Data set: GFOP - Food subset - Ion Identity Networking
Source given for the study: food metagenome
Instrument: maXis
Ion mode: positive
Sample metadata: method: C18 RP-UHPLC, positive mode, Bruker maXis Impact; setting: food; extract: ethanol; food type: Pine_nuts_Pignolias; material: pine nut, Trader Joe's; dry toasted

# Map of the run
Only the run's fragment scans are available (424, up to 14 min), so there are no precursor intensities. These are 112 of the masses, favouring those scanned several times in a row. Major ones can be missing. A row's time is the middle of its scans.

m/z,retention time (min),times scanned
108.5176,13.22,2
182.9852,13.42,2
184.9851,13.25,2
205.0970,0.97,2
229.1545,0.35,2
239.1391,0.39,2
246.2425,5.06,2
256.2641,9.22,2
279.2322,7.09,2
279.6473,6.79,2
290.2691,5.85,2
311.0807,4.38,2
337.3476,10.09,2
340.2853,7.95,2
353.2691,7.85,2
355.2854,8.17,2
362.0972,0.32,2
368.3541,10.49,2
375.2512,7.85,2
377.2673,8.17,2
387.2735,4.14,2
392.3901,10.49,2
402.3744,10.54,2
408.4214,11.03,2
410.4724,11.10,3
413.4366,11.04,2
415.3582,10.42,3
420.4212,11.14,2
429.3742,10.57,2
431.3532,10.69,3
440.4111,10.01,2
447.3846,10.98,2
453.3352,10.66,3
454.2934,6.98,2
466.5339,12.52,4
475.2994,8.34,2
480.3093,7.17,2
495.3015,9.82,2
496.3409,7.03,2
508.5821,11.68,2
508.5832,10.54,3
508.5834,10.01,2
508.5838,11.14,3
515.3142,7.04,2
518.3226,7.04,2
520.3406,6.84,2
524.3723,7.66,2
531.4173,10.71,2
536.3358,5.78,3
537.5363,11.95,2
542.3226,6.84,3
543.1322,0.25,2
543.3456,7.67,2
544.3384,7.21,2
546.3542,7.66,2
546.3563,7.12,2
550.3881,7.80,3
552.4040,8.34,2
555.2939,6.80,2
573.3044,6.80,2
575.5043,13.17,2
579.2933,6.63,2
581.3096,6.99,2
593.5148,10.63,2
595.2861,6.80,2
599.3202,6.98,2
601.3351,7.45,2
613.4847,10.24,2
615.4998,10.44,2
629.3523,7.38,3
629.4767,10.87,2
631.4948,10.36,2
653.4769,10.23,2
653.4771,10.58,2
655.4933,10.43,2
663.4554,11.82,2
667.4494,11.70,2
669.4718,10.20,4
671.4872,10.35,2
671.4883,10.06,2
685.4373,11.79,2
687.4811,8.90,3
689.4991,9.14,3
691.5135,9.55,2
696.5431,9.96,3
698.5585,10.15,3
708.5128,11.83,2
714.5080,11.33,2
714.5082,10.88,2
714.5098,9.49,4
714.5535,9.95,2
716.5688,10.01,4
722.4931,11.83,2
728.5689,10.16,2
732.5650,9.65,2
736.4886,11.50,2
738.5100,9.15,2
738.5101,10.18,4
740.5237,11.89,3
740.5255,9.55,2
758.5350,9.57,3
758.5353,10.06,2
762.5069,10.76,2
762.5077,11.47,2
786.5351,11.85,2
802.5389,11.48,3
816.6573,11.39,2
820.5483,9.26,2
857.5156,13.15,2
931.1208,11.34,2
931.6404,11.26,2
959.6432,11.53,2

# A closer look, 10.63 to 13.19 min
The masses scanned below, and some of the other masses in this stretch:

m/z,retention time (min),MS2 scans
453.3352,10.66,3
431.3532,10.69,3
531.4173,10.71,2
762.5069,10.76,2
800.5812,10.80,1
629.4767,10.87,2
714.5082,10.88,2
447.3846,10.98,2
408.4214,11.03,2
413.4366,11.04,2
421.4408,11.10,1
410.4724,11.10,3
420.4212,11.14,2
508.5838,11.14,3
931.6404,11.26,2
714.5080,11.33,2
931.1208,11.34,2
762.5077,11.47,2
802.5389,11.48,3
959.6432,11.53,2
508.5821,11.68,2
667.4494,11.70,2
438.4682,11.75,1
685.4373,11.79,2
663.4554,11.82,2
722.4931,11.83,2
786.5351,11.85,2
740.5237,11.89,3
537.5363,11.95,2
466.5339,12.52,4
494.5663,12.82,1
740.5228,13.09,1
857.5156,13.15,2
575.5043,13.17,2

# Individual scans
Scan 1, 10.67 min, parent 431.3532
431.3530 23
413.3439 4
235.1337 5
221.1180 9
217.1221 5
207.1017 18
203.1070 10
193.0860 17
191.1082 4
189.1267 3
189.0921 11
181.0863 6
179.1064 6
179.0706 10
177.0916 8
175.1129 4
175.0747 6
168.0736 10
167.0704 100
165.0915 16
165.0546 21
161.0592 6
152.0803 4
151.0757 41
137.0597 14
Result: Ion formula probably C28H47O3+. Estimated probability 0.72.
Peaks:
137.0597 = C8H9O2+
151.0757 = C9H11O2+
161.0592 = C10H9O2+
165.0546 = C9H9O3+
165.0915 = C10H13O2+
167.0704 = C9H11O3+
177.0916 = C11H13O2+
179.0706 = C10H11O3+
179.1064 = C11H15O2+
181.0863 = C10H13O3+
189.0921 = C12H13O2+
193.0860 = C11H13O3+
203.1070 = C13H15O2+
207.1017 = C12H15O3+
217.1221 = C14H17O2+
221.1180 = C13H17O3+
235.1337 = C14H19O3+
431.3530 = C28H47O3+ precursor

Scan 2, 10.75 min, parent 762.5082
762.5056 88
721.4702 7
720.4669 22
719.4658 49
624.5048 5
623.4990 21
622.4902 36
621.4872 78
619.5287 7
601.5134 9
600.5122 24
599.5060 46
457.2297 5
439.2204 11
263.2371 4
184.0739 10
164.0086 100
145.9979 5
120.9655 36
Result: Ion formula C41H74NNaO8P+; adduct and structure open. Estimated probability 0.95.
Peaks:
145.9979 = C2H6NNaO3P+
164.0086 = C2H8NNaO4P+
263.2371 = C18H31O+
599.5060 = C39H67O4+
719.4658 = C39H69NaO8P+
762.5056 = C41H74NNaO8P+ precursor

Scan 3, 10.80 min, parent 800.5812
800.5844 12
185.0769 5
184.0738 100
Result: Likely the lipid PC 36:3;O (C44H82NO9P, [M+H]+). Estimated probability 0.87.
Peaks:
184.0738 = C5H15NO4P+
800.5844 = C44H83NO9P+ precursor

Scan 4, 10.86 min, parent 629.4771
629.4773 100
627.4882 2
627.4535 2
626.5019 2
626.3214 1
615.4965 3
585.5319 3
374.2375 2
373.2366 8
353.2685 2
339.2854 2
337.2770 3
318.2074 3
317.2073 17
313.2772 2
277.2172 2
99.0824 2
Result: Ion formula C37H66NaO6+; adduct and structure open. A better scan would help confirm this.

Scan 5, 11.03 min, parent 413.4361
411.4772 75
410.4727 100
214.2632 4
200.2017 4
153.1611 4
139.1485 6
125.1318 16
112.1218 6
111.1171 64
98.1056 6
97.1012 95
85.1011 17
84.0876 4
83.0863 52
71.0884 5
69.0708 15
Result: Low-mass fragments fit 139.1485 C10H19+, 111.1171 C8H15+, 97.1012 C7H13+, 85.1011 C6H13+, 83.0863 C6H11+.

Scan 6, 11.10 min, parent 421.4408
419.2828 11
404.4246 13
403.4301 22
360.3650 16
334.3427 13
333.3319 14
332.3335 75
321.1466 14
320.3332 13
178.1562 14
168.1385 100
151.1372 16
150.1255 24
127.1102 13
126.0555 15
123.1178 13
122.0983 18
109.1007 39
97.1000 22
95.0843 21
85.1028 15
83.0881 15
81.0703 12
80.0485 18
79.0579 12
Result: Losses from the precursor: H2O to 403.4301. Low-mass fragments fit 126.0555 C6H8NO2+, 123.1178 C9H15+, 81.0703 C6H9+.

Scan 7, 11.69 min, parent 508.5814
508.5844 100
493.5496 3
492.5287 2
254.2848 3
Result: Ion formula probably C35H74N+. A better scan would help confirm this.

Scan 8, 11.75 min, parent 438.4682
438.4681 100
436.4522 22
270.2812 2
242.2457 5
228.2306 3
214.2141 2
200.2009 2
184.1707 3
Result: Ion formula probably C29H60NO+.

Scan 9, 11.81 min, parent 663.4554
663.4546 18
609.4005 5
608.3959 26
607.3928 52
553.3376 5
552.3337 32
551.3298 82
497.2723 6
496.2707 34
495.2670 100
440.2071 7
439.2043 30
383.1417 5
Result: [M+H]+ of Tris(2,4-di-tert-butylphenyl)phosphate (C42H63O4P); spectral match. CC(C)(C)c1ccc(OP(=O)(Oc2ccc(C(C)(C)C)cc2C(C)(C)C)Oc2ccc(C(C)(C)C)cc2C(C)(C)C)c(C(C)(C)C)c1.
Peaks:
383.1417 = C22H24O4P+
439.2043 = C26H32O4P+
495.2670 = C30H40O4P+
551.3298 = C34H48O4P+
607.3928 = C38H56O4P+
663.4546 = C42H64O4P+ precursor

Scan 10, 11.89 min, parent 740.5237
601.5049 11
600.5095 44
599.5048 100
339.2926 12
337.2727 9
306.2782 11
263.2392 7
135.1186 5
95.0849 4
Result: Level 3: PE 36:4 | C41H74NO8P | [M+H]+.
Peaks:
95.0849 = C7H11+
339.2926 = C24H37N+•
599.5048 = C39H67O4+

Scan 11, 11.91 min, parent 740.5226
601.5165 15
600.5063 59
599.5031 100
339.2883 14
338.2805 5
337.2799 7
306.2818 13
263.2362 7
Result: Lipid: PE 36:4 (C41H74NO8P, [M+H]+). Only the total of carbons and double bonds is known.
Peaks:
599.5031 = C39H67O4+

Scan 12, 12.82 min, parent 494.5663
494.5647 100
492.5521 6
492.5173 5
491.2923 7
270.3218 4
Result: Ion formula probably C34H72N+.

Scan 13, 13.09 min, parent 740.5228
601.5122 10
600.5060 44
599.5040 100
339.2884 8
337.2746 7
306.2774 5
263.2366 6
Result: [M+H]+ of PE 36:4, C41H74NO8P (rule-based lipid annotation).
Peaks:
263.2366 = C18H31O+
337.2746 = C21H37O3+
599.5040 = C39H67O4+

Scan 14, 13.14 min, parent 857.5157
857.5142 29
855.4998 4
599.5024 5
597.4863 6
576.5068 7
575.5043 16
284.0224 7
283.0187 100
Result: Likely formula C43H79O13P ([M+Na]+, ion C43H79NaO13P+). Estimated probability 0.98.
Peaks:
283.0187 = C6H13NaO9P+
857.5142 = C43H79NaO13P+ precursor

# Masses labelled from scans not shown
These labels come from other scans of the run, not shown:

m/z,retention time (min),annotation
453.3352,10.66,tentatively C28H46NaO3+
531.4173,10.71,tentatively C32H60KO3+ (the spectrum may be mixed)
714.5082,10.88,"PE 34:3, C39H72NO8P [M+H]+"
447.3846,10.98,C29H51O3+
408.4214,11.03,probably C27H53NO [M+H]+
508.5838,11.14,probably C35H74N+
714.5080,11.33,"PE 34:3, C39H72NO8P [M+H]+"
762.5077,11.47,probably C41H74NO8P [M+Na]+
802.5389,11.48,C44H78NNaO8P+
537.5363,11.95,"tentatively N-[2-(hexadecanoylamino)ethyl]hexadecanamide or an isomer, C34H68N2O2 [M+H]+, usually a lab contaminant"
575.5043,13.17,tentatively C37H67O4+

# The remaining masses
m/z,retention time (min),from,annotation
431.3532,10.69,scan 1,tentatively C28H47O3+
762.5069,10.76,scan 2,C41H74NNaO8P+
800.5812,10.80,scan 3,"likely PC 36:3;O, C44H82NO9P [M+H]+"
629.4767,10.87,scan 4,probably C37H66NaO6+
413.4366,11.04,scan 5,unknown
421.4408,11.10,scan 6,unknown
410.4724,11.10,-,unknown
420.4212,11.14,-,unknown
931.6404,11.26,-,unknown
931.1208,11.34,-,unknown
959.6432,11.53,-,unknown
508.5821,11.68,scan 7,tentatively C35H74N+
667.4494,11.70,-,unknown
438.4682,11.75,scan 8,tentatively C29H60NO+
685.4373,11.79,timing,"probably [M+Na]+ of the molecule that gives 663.4554 (putatively Tris(2,4-di-tert-butylphenyl)phosphate), usually a lab contaminant"
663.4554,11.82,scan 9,"putatively Tris(2,4-di-tert-butylphenyl)phosphate, C42H63O4P [M+H]+, usually a lab contaminant"
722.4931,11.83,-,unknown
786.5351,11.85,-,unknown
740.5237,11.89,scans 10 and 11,"PE 36:4, C41H74NO8P [M+H]+"
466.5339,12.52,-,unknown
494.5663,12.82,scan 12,tentatively C34H72N+
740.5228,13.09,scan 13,"PE 36:4, C41H74NO8P [M+H]+"
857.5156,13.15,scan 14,probably C43H79O13P [M+Na]+

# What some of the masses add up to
- At 11.82 min, 2 masses probably come from one molecule, putatively Tris(2,4-di-tert-butylphenyl)phosphate (C42H63O4P), usually a lab contaminant: 663.4554 [M+H]+ and 685.4373 [M+Na]+.